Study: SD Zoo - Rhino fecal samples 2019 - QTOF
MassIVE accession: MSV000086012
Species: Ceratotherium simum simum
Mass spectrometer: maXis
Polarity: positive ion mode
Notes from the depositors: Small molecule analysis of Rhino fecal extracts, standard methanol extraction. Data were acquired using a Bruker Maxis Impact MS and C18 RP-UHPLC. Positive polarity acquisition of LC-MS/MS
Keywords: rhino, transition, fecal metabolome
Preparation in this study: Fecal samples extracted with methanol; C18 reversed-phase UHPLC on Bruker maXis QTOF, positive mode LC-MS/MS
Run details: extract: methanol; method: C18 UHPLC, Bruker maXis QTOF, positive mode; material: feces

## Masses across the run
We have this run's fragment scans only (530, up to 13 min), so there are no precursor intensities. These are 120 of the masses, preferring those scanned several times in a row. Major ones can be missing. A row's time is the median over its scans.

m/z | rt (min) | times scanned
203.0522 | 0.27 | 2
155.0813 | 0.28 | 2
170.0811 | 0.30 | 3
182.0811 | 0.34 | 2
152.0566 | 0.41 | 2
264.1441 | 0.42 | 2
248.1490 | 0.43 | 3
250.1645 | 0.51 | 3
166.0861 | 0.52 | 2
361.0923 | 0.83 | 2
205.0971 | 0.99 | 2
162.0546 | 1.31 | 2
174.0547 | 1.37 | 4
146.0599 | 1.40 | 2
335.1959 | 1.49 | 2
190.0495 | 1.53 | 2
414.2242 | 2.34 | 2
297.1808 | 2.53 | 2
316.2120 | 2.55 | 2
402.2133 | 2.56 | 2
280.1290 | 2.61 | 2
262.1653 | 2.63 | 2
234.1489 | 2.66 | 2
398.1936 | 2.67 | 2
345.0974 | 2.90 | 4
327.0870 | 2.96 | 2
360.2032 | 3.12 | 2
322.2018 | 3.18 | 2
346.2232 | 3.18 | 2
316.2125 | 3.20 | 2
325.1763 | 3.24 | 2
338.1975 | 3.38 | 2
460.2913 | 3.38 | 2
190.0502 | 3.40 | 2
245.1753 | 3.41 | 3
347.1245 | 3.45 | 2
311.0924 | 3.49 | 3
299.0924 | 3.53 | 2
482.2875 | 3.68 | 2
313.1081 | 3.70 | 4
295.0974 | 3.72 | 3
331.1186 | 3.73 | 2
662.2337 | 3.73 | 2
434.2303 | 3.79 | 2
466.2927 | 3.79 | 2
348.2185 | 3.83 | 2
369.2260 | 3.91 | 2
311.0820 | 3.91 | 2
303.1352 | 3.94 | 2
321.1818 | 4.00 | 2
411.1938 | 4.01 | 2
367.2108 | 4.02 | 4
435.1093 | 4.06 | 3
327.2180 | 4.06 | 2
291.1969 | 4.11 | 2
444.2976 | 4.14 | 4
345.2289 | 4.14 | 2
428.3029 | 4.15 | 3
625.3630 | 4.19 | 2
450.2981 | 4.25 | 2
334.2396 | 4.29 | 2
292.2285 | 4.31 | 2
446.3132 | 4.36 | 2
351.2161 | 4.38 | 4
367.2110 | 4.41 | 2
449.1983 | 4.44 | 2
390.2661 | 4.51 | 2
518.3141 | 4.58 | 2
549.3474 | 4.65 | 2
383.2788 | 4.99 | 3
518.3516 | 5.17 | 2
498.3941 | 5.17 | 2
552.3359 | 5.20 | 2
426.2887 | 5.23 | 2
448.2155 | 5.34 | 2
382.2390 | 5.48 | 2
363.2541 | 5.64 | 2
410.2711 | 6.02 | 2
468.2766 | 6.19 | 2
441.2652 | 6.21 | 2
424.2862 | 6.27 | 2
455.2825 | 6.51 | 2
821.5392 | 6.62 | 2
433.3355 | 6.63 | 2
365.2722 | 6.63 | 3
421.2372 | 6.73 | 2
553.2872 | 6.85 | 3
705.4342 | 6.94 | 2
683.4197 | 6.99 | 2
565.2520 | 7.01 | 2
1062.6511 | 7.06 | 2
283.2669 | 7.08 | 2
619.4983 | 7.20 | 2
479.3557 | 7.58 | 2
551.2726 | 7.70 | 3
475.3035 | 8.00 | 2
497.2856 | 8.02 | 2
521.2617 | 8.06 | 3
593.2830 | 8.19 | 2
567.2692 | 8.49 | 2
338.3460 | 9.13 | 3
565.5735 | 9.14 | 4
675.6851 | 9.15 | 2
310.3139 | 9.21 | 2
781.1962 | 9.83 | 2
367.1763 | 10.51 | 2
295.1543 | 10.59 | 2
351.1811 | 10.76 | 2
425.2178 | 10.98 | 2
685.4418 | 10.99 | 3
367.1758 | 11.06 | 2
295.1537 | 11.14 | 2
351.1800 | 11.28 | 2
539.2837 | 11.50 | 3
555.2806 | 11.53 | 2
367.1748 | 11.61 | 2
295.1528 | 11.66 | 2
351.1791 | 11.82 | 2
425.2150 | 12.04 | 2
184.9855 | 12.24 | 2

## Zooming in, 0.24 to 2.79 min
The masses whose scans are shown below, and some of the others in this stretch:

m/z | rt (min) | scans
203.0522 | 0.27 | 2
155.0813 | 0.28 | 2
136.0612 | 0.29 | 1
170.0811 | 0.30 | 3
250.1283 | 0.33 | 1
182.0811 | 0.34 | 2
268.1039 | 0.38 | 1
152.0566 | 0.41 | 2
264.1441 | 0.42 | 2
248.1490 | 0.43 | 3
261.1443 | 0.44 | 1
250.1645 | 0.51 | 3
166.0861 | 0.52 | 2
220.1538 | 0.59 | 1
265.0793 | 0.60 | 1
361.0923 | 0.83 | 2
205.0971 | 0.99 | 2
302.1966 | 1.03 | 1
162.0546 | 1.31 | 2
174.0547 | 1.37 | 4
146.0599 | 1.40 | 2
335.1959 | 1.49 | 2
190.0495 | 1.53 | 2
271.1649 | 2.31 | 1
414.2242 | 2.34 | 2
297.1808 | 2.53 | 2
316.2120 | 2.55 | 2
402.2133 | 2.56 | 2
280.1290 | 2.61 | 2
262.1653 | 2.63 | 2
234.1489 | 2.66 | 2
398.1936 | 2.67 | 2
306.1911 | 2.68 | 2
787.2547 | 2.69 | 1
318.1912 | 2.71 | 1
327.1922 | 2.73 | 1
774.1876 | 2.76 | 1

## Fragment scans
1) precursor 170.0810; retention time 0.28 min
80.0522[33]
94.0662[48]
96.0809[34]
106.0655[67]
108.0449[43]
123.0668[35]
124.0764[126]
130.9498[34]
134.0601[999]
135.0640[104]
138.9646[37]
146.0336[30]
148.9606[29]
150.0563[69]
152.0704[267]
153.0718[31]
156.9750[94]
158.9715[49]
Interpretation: Level 3: C8H11NO3 | [M+H]+ | pyridoxine or isomer | Cc1ncc(CO)c(CO)c1O.
Annotated peaks: 152.0704 C8H10NO2+ (H2O lost); 134.0601 C8H8NO+ (2 H2O lost); 124.0764 C7H10NO+ (CH2O2 lost); 106.0655 C7H8N+ (CH2O2 + H2O lost); 96.0809 C6H10N+ (C2H2O3 lost); 94.0662 C6H8N+ (C2H4O3 lost)

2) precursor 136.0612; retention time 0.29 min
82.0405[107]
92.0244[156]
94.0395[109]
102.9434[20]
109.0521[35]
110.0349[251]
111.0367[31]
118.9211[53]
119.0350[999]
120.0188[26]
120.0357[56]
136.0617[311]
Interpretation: Tentative: Adenine (C5H5N5, [M+H]+), n1cnc(N)c2nc[nH]c12, or a close isomer.
Annotated peaks: 136.0617 precursor; 119.0350 C5H3N4+ (NH3 lost); 109.0521 C4H5N4+ (HCN lost); 94.0395 C4H4N3+ (CH2N2 lost); 92.0244 C4H2N3+ (CH4N2 lost); 82.0405 C3H4N3+ (C2H2N2 lost)

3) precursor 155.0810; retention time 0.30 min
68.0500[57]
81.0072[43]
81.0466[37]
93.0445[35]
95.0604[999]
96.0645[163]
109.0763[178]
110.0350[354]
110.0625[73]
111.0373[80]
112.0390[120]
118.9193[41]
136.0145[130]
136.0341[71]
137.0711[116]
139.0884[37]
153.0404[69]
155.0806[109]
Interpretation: Ion C7H11N2O2+, likely [M+H]+ of C7H10N2O2; structure open.
Annotated peaks: 155.0806 precursor; 137.0711 C7H9N2O+ (H2O lost); 112.0390 C5H6NO2+ (C2H5N lost); 109.0763 C6H9N2+ (CH2O2 lost); 95.0604 C5H7N2+ (C2H4O2 lost); 81.0072 C3HN2O+ (C4H10O lost); 68.0500 C4H6N+ (C3H5NO2 lost)

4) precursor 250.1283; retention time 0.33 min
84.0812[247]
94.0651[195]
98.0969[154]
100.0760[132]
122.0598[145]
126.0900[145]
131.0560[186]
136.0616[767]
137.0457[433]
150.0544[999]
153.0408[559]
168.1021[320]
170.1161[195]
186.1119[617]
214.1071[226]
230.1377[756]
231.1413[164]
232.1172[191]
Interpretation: Ion C10H20NO6+, likely [M+H]+ of C10H19NO6; structure open.
Annotated peaks: 232.1172 C10H18NO5+ (H2O lost); 214.1071 C10H16NO4+ (2 H2O lost); 186.1119 C9H16NO3+ (CH2O2 + H2O lost); 170.1161 C9H16NO2+ (CH4O4 lost); 168.1021 C9H14NO2+; 150.0544 C8H8NO2+; 137.0457 C4H9O5+; 136.0616 C4H10NO4+; 126.0900 C7H12NO+; 122.0598 C7H8NO+; 100.0760 C5H10NO+; 98.0969 C6H12N+; 94.0651 C6H8N+; 84.0812 C5H10N+

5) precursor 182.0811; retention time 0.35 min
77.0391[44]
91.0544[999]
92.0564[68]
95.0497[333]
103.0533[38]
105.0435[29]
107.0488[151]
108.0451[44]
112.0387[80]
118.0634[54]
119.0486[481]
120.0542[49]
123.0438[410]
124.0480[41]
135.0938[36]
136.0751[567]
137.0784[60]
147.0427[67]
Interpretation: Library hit: Tyrosine; C9H11NO3; [M+H]+; NC(Cc1ccc(O)cc1)C(=O)O. Stereochemistry is not determined.
Annotated peaks: 147.0427 C9H7O2+ (H2O + NH3 lost); 136.0751 C8H10NO+ tyrosine immonium; 123.0438 C7H7O2+ (C2H5NO lost); 119.0486 C8H7O+ (CH5NO2 lost); 107.0488 C7H7O+ hydroxybenzyl; 95.0497 C6H7O+ from *c1ccc(O)cc1; 91.0544 C7H7+ benzyl/tropylium; 77.0391 C6H5+ phenyl

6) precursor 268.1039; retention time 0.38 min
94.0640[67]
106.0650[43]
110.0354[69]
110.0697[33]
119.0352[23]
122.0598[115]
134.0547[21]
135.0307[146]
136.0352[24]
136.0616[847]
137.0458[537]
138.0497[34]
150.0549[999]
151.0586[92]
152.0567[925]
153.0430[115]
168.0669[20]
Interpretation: Ion C10H14N5O4+, likely [M+H]+ of C10H13N5O4; structure open. Class: Purine nucleosides.
Annotated peaks: 152.0567 C5H6N5O+; 150.0549 C8H8NO2+; 137.0458 C5H5N4O+; 136.0616 C5H6N5+; 135.0307 C5H3N4O+; 122.0598 C7H8NO+; 110.0354 C4H4N3O+; 106.0650 C7H8N+; 94.0640 C6H8N+

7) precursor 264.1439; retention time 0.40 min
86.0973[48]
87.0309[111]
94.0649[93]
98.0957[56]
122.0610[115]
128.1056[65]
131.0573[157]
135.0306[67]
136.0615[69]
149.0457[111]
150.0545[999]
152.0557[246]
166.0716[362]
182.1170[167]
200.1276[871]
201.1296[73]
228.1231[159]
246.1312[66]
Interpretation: Ion C11H22NO6+, likely [M+H]+ of C11H21NO6; structure open. Class: Carboxylic acids and derivatives.
Annotated peaks: 228.1231 C11H18NO4+ (2 H2O lost); 200.1276 C10H18NO3+ (CH2O2 + H2O lost); 182.1170 C10H16NO2+; 166.0716 C5H12NO5+ (C6H10O lost); 152.0557 C4H10NO5+; 150.0545 C8H8NO2+; 149.0457 C5H9O5+; 136.0615 C4H10NO4+; 128.1056 C7H14NO+; 122.0610 C7H8NO+; 98.0957 C6H12N+; 94.0649 C6H8N+; 86.0973 C5H12N+
Possible structures for C11H21NO6 [M+H]+ (probability): 12% CC(C)CC(NCC(=O)C(O)C(O)CO)C(=O)O; 11% CC(C)CC(NCC1(O)OCC(O)C1O)C(=O)O (in silico); 77% not listed

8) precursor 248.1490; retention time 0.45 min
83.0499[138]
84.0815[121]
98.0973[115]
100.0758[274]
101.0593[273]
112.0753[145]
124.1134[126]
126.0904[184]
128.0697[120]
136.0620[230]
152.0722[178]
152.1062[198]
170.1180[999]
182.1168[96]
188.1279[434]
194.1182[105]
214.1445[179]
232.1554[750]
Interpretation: Ion C11H22NO5+, likely [M+H]+ of C11H21NO5; structure open.
Annotated peaks: 194.1182 C11H16NO2+ (3 H2O lost); 188.1279 C9H18NO3+ (C2H4O2 lost); 182.1168 C10H16NO2+; 170.1180 C9H16NO2+ (C2H6O3 lost); 152.1062 C9H14NO+; 128.0697 C6H10NO2+; 126.0904 C7H12NO+; 112.0753 C6H10NO+; 101.0593 C5H9O2+; 100.0758 C5H10NO+; 98.0973 C6H12N+; 84.0815 C5H10N+; 83.0499 C5H7O+

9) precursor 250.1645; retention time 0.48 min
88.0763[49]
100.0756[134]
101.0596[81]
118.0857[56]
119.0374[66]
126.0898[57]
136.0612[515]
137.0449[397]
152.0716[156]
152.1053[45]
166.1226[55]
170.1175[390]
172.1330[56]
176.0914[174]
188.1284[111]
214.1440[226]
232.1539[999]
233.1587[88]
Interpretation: Ion C11H24NO5+, likely [M+H]+ of C11H23NO5; structure open.
Annotated peaks: 232.1539 C11H22NO4+ (H2O lost); 214.1440 C11H20NO3+ (2 H2O lost); 188.1284 C9H18NO3+ (C2H6O2 lost); 176.0914 C7H14NO4+ (C4H10O lost); 172.1330 C9H18NO2+ (C2H6O3 lost); 170.1175 C9H16NO2+; 166.1226 C10H16NO+; 152.0716 C8H10NO2+; 137.0449 C4H9O5+; 136.0612 C4H10NO4+; 118.0857 C5H12NO2+; 101.0596 C5H9O2+; 100.0756 C5H10NO+; 88.0763 C4H10NO+

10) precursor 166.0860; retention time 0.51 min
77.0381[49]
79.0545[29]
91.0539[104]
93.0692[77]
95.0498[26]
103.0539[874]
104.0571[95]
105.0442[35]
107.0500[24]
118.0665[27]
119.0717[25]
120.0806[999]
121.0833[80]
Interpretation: Phenylalanine, C9H11NO2, [M+H]+, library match (level 2). SMILES c1ccc(CC(N)C(=O)O)cc1. Class: Carboxylic acids and derivatives.
Annotated peaks: 120.0806 C8H10N+ phenylalanine immonium; 107.0500 C7H7O+ (C2H5NO lost); 103.0539 C8H7+ (CH5NO2 lost); 95.0498 C6H7O+ (C3H5NO lost); 93.0692 C7H9+ from *Cc1ccccc1; 91.0539 C7H7+ benzyl/tropylium; 79.0545 C6H7+ from *c1ccccc1

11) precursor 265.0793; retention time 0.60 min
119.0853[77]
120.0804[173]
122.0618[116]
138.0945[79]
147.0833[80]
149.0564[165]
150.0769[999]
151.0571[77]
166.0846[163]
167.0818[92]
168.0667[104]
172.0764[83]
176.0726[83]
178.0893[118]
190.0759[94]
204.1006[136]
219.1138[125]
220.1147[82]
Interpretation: [M+Na]+ of C10H14N2O5; probably 5-Methyl-3-deoxyuridine, Cc1cn(C2OC(CO)CC2O)c(=O)[nH]c1=O or a near isomer. Class: Pyrimidine nucleosides. Another ion of the same compound would help confirm this.
Annotated peaks: 168.0667 C8H10NO3+ (C2H4NNaO2 lost); 167.0818 C8H11N2O2+ (C2H3NaO3 lost); 166.0846 C7H13NNaO2+ (C3HNO3 lost); 150.0769 C5H12NO4+; 120.0804 C8H10N+; 119.0853 C9H11+

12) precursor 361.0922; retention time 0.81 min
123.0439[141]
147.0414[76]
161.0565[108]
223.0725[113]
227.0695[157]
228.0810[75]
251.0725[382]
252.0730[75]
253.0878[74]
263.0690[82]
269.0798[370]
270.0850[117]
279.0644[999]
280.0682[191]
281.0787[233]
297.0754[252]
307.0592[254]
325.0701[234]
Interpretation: Ion C18H17O8+, likely [M+H]+ of C18H16O8; structure open.
Annotated peaks: 325.0701 C18H13O6+ (2 H2O lost); 307.0592 C18H11O5+ (3 H2O lost); 297.0754 C17H13O5+ (CH2O2 + H2O lost); 281.0787 C17H13O4+ (CH4O4 lost); 279.0644 C17H11O4+; 269.0798 C16H13O4+ (C2H4O4 lost); 263.0690 C17H11O3+; 253.0878 C16H13O3+; 227.0695 C14H11O3+; 123.0439 C7H7O2+

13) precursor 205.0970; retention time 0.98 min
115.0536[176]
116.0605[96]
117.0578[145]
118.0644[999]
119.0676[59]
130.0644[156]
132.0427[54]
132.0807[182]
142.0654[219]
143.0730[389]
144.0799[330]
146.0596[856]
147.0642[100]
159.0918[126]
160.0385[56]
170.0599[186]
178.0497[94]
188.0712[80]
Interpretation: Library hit: Tryptophan; C11H12N2O2; [M+H]+; NC(Cc1c[nH]c2ccccc12)C(=O)O. Class: Organoheterocyclic compounds / Indoles and derivatives.
Annotated peaks: 188.0712 C11H10NO2+ (NH3 lost); 170.0599 C11H8NO+ (H2O + NH3 lost); 159.0918 C10H11N2+ tryptophan immonium; 146.0596 C9H8NO+ (C2H5NO lost); 144.0799 C10H10N+ (CH3NO2 lost); 142.0654 C10H8N+ (CH5NO2 lost); 132.0807 C9H10N+ from *Cc1c[nH]c2ccccc12; 130.0644 C9H8N+ indolylmethyl (quinolinium); 118.0644 C8H8N+ from *c1c[nH]c2ccccc12; 115.0536 C9H7+ (C2H6N2O2 lost)

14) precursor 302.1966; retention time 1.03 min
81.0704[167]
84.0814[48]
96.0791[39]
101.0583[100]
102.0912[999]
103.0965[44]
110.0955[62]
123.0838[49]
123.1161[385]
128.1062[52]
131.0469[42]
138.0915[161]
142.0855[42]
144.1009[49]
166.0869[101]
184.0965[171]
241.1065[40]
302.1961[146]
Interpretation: [M+H]+ of C15H27NO5; best candidate, uncertain: CC1(C)CC(OC(=O)CCC(=O)O)CC(C)(C)N1CCO.
Annotated peaks: 302.1961 precursor; 184.0965 C9H14NO3+; 166.0869 C9H12NO2+; 144.1009 C7H14NO2+; 142.0855 C7H12NO2+; 138.0915 C8H12NO+; 128.1062 C7H14NO+; 123.1161 C9H15+; 110.0955 C7H12N+; 102.0912 C5H12NO+; 101.0583 C5H9O2+; 84.0814 C5H10N+; 81.0704 C6H9+
Possible structures for C15H27NO5 [M+H]+ (probability): 61% CC1(C)CC(OC(=O)CCC(=O)O)CC(C)(C)N1CCO; 5% CC1(C)CC(O)CC(C)(C)N1CCOC(=O)CCC(=O)O; 4% CCON1C(C)(C)CC(OC(=O)CCC(=O)O)CC1(C)C; 3% CC(O)N1C(C)(C)CC(OC(=O)CCC(=O)O)CC1(C)C; 27% not listed

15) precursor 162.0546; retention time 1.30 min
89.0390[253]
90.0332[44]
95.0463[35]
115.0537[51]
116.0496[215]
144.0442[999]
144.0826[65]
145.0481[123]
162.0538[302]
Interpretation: Ion C9H8NO2+, likely [M+H]+ of C9H7NO2; structure open.
Annotated peaks: 162.0538 precursor; 144.0442 C9H6NO+ (H2O lost); 116.0496 C8H6N+ (CH2O2 lost); 90.0332 C6H4N+ (C3H4O2 lost); 89.0390 C7H5+ (C2H3NO2 lost)
Possible structures for C9H7NO2 [M+H]+ (probability): 19% 2,4-Quinolinediol, Oc1cc(O)c2ccccc2n1; 6% 2,8-Quinolinediol, O=c1ccc2cccc(O)c2[nH]1; 4% quinoline-2,6-diol, Oc1ccc2nc(O)ccc2c1; 4% 7-hydroxy-1H-quinolin-2-one, O=c1ccc2ccc(O)cc2[nH]1; 67% not listed

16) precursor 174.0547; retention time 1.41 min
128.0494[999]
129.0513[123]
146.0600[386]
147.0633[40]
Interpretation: Ion formula C10H8NO2+; adduct and structure open. Class: Indoles and derivatives.
Annotated peaks: 146.0600 C9H8NO+ (CO lost); 128.0494 C9H6N+ (CH2O2 lost)

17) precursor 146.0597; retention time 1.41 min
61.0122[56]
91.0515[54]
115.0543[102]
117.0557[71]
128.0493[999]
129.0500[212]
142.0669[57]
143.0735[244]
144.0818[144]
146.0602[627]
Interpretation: Ion formula C9H8NO+; adduct and structure open. Class: Isoquinolines and derivatives. A better scan would help confirm this.
Annotated peaks: 146.0602 precursor; 128.0493 C9H6N+ (H2O lost)

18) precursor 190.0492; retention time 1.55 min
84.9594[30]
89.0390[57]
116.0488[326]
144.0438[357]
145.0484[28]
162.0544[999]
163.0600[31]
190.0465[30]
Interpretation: [M+H]+ of C10H7NO3; a weak lead is Kynurenic acid, O=C(O)c1cc(=O)c2ccccc2[nH]1 or something close to it. Class: Quinolines and derivatives.
Annotated peaks: 162.0544 C9H8NO2+ (CO lost); 144.0438 C9H6NO+ (CH2O2 lost); 116.0488 C8H6N+ (C2H2O3 lost); 89.0390 C7H5+
Possible structures for C10H7NO3 [M+H]+ (probability): 40% Kynurenic acid, O=C(O)c1cc(=O)c2ccccc2[nH]1; 5% 8-hydroxy-2-quinolinecarboxylic acid, O=C(O)c1ccc2cccc(O)c2n1; 55% not listed

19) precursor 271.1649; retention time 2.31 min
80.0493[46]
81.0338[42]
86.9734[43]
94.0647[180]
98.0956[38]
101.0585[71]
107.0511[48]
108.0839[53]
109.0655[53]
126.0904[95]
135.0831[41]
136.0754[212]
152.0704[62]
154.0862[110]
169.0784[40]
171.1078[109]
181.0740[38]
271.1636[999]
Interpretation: Ion C13H23N2O4+, likely [M+H]+ of C13H22N2O4; structure open. A better scan would help confirm this.
Annotated peaks: 271.1636 precursor; 154.0862 C8H12NO2+; 152.0704 C8H10NO2+; 136.0754 C8H10NO+; 126.0904 C7H12NO+; 109.0655 C7H9O+; 101.0585 C5H9O2+; 98.0956 C6H12N+; 94.0647 C6H8N+; 81.0338 C5H5O+; 80.0493 C5H6N+

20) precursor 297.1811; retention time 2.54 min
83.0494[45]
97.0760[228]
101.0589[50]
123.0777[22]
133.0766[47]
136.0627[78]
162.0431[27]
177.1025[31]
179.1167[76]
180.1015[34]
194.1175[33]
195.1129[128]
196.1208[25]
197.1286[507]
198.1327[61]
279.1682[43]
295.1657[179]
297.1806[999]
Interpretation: Tentative composition C15H25N2O4+.
Annotated peaks: 297.1806 precursor; 279.1682 C15H23N2O3+ (H2O lost); 197.1286 C10H17N2O2+; 195.1129 C10H15N2O2+; 194.1175 C11H16NO2+; 180.1015 C10H14NO2+; 179.1167 C10H15N2O+; 177.1025 C10H13N2O+; 133.0766 C8H9N2+; 123.0777 C3H11N2O3+; 101.0589 C5H9O2+; 97.0760 C5H9N2+; 83.0494 C5H7O+

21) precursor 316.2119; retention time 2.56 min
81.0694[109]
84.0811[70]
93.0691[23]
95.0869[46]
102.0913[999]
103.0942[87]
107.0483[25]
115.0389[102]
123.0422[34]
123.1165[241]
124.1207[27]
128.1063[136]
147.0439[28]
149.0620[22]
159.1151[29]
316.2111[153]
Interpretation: Ion C16H30NO5+, likely [M+H]+ of C16H29NO5; structure open.
Annotated peaks: 316.2111 precursor; 128.1063 C7H14NO+; 123.1165 C9H15+; 115.0389 C5H7O3+; 102.0913 C5H12NO+; 84.0811 C5H10N+; 81.0694 C6H9+
Possible structures for C16H29NO5 [M+H]+ (probability): 11% COC(=O)CCC(=O)OCCN1C(C)(C)CC(O)CC1(C)C; 3% CC1(C)CC(OC(=O)CCCC(=O)O)CC(C)(C)N1CCO (in silico); 3% COC(=O)CCC(=O)OC1CC(C)(C)N(CCO)C(C)(C)C1 (in silico); 83% not listed

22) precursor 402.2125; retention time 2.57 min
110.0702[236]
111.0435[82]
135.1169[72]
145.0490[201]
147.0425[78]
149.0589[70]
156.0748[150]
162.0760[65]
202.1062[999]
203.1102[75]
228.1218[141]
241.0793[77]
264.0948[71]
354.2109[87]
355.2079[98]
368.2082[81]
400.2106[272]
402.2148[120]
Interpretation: Ion C19H32NO8+, likely [M+H]+ of C19H31NO8; structure open. A better scan would help confirm this.
Annotated peaks: 228.1218 C11H18NO4+; 202.1062 C9H16NO4+; 162.0760 C6H12NO4+; 149.0589 C9H9O2+; 145.0490 C6H9O4+; 135.1169 C10H15+; 111.0435 C6H7O2+
Possible structures for C19H31NO8 [M+H]+ (probability): 20% CC1(C)CC(OC(=O)CCC(=O)O)CC(C)(C)N1CCOC(=O)CCC(=O)O (in silico); 80% not listed

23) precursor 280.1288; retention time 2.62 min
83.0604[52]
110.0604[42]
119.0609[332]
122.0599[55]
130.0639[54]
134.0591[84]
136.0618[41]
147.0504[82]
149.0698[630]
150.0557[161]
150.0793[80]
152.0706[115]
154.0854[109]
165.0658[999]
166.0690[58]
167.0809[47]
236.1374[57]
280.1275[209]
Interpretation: Ion formula C13H18N3O4+; adduct and structure open.
Annotated peaks: 280.1275 precursor; 236.1374 C12H18N3O2+ (CO2 lost); 167.0809 C8H11N2O2+; 165.0658 C8H9N2O2+; 154.0854 C8H12NO2+; 152.0706 C8H10NO2+; 150.0557 C8H8NO2+; 149.0698 C8H9N2O+; 134.0591 C8H8NO+; 130.0639 C9H8N+; 122.0599 C7H8NO+; 119.0609 C7H7N2+; 110.0604 C6H8NO+; 83.0604 C4H7N2+
Possible structures for C13H17N3O4 [M+H]+ (probability): 12% Cc1ncc(CO)c(C=NN2CCCC2C(=O)O)c1O (in silico); 88% not listed

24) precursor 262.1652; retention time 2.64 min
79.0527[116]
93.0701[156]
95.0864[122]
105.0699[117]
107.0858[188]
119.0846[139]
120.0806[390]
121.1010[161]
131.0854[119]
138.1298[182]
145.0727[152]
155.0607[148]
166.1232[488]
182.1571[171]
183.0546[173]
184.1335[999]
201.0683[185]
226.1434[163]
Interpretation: Ion C12H24NO5+, likely [M+H]+ of C12H23NO5; structure open.
Annotated peaks: 226.1434 C12H20NO3+ (2 H2O lost); 184.1335 C10H18NO2+ (C2H6O3 lost); 166.1232 C10H16NO+; 131.0854 C10H11+; 121.1010 C9H13+; 120.0806 C8H10N+; 119.0846 C9H11+; 107.0858 C8H11+; 105.0699 C8H9+; 95.0864 C7H11+; 93.0701 C7H9+

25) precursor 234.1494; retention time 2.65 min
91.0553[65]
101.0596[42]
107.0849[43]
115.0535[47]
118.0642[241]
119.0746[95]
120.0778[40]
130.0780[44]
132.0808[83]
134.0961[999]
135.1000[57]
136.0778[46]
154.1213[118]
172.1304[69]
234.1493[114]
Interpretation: Ion formula C14H20NO2+; adduct and structure open.
Annotated peaks: 234.1493 precursor; 154.1213 C9H16NO+ (C5H4O lost); 134.0961 C9H12N+; 132.0808 C9H10N+; 118.0642 C8H8N+; 115.0535 C9H7+; 107.0849 C8H11+; 101.0596 C5H9O2+; 91.0553 C7H7+

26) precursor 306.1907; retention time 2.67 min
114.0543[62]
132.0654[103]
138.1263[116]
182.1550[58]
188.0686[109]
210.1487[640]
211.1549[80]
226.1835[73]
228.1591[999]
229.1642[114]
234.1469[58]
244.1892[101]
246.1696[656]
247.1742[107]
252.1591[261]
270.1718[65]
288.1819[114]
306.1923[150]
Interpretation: Ion C14H28NO6+, likely [M+H]+ of C14H27NO6; structure open.
Annotated peaks: 306.1923 precursor; 288.1819 C14H26NO5+ (H2O lost); 270.1718 C14H24NO4+ (2 H2O lost); 252.1591 C14H22NO3+ (3 H2O lost); 246.1696 C12H24NO4+ (C2H4O2 lost); 244.1892 C13H26NO3+ (CH2O3 lost); 234.1469 C14H20NO2+; 228.1591 C12H22NO3+ (C2H6O3 lost); 210.1487 C12H20NO2+; 182.1550 C11H20NO+; 138.1263 C9H16N+; 132.0654 C5H10NO3+; 114.0543 C5H8NO2+

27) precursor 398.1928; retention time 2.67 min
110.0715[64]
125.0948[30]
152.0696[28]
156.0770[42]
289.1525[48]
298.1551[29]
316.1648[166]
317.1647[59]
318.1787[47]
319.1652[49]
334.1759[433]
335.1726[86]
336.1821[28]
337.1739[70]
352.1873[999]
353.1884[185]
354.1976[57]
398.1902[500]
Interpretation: Tentative composition C18H28N3O7+.
Annotated peaks: 398.1902 precursor; 352.1873 C17H26N3O5+ (CH2O2 lost); 337.1739 C17H25N2O5+ (CH3NO2 lost); 334.1759 C17H24N3O4+ (CH2O2 + H2O lost); 319.1652 C17H23N2O4+ (CH5NO3 lost); 316.1648 C17H22N3O3+; 156.0770 C6H10N3O2+; 110.0715 C5H8N3+

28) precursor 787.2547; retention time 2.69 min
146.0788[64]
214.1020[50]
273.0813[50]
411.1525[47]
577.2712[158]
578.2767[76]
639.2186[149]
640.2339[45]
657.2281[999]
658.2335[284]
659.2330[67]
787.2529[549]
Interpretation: Tentative composition C31H44N6O16P+. Class: Organooxygen compounds.

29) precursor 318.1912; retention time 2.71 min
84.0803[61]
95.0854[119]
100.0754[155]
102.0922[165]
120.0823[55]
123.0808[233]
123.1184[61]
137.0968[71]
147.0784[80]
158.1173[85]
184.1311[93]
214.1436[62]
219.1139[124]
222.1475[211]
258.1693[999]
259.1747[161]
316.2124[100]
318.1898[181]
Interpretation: Tentative composition C15H28NO6+.
Annotated peaks: 318.1898 precursor; 258.1693 C13H24NO4+ (C2H4O2 lost); 222.1475 C13H20NO2+; 214.1436 C11H20NO3+; 158.1173 C8H16NO2+; 137.0968 C9H13O+; 123.0808 C8H11O+; 102.0922 C5H12NO+; 100.0754 C5H10NO+; 95.0854 C7H11+; 84.0803 C5H10N+

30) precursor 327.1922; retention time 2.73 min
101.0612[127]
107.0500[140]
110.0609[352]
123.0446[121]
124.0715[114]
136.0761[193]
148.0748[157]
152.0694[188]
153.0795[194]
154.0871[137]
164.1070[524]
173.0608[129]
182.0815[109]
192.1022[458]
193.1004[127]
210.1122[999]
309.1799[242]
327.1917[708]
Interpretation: Tentative composition C16H27N2O5+.
Annotated peaks: 327.1917 precursor; 309.1799 C16H25N2O4+ (H2O lost); 210.1122 C11H16NO3+; 193.1004 C15H13+; 192.1022 C11H14NO2+; 182.0815 C9H12NO3+; 173.0608 C11H9O2+; 164.1070 C10H14NO+; 154.0871 C8H12NO2+; 152.0694 C8H10NO2+; 148.0748 C9H10NO+; 136.0761 C8H10NO+; 123.0446 C7H7O2+; 110.0609 C6H8NO+; 107.0500 C7H7O+

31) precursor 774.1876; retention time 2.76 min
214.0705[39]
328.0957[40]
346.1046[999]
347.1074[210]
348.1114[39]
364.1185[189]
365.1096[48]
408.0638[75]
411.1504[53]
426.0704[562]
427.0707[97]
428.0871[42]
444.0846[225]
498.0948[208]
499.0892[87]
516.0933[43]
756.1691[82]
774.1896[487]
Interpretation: [M+H]+ of C29H36N5O18P; best candidate, uncertain: CC(OP(=O)(O)OCC(O)C(O)C(O)Cn1c2cc(=O)ccc-2cc2c(O)nc(O)nc21)C(=O)NC(CCC(=O)NC(CCC(=O)O)C(=O)O)C(=O)O. Class: Carboxylic acids and derivatives.
Annotated peaks: 774.1896 precursor; 756.1691 C29H35N5O17P+ (H2O lost)
Possible structures for C29H36N5O18P [M+H]+ (probability): 56% CC(OP(=O)(O)OCC(O)C(O)C(O)Cn1c2cc(=O)ccc-2cc2c(O)nc(O)nc21)C(=O)NC(CCC(=O)NC(CCC(=O)O)C(=O)O)C(=O)O; 44% not listed

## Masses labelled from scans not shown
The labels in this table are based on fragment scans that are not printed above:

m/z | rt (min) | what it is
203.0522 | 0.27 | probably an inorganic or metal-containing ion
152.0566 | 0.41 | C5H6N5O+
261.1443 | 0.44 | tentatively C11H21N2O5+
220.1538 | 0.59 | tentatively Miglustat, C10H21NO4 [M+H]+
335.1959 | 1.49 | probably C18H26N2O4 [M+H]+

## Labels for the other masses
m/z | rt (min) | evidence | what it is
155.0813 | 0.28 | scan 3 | probably C7H10N2O2 [M+H]+
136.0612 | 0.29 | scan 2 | tentatively Adenine or an isomer, C5H5N5 [M+H]+
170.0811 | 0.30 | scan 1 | tentatively pyridoxine or an isomer, C8H11NO3 [M+H]+
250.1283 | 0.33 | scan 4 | probably C10H19NO6 [M+H]+
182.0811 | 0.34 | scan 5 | putatively Tyrosine, C9H11NO3 [M+H]+
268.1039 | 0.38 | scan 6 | probably C10H13N5O4 [M+H]+
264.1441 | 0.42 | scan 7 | probably C11H21NO6 [M+H]+
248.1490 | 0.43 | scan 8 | probably C11H21NO5 [M+H]+
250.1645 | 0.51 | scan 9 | probably C11H23NO5 [M+H]+
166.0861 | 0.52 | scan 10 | putatively Phenylalanine, C9H11NO2 [M+H]+
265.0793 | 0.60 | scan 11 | likely 5-Methyl-3-deoxyuridine or an isomer, C10H14N2O5 [M+Na]+
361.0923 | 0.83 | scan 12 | probably C18H16O8 [M+H]+
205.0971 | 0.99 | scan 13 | putatively Tryptophan, C11H12N2O2 [M+H]+
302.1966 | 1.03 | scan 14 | tentatively CC1(C)CC(OC(=O)CCC(=O)O)CC(C)(C)N1CCO, C15H27NO5 [M+H]+, usually a lab contaminant
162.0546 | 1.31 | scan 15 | probably C9H7NO2 [M+H]+
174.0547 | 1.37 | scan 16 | C10H8NO2+
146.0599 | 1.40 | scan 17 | probably C9H8NO+
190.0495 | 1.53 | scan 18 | tentatively Kynurenic acid or an isomer, C10H7NO3 [M+H]+
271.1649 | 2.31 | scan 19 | probably C13H22N2O4 [M+H]+
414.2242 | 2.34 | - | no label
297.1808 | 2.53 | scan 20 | tentatively C15H25N2O4+
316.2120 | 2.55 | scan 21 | probably C16H29NO5 [M+H]+
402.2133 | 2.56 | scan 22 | probably C19H31NO8 [M+H]+
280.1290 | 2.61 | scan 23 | C13H18N3O4+
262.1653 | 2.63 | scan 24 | probably C12H23NO5 [M+H]+
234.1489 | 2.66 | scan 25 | C14H20NO2+
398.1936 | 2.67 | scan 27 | tentatively C18H28N3O7+
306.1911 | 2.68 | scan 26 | probably C14H27NO6 [M+H]+
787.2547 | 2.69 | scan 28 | tentatively C31H44N6O16P+
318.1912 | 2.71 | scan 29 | tentatively C15H28NO6+
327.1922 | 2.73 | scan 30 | tentatively C16H27N2O5+
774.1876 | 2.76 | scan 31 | tentatively CC(OP(=O)(O)OCC(O)C(O)C(O)Cn1c2cc(=O)ccc-2cc2c(O)nc(O)nc21)C(=O)NC(CCC(=O)NC(CCC(=O)O)C(=O)O)C(=O)O, C29H36N5O18P [M+H]+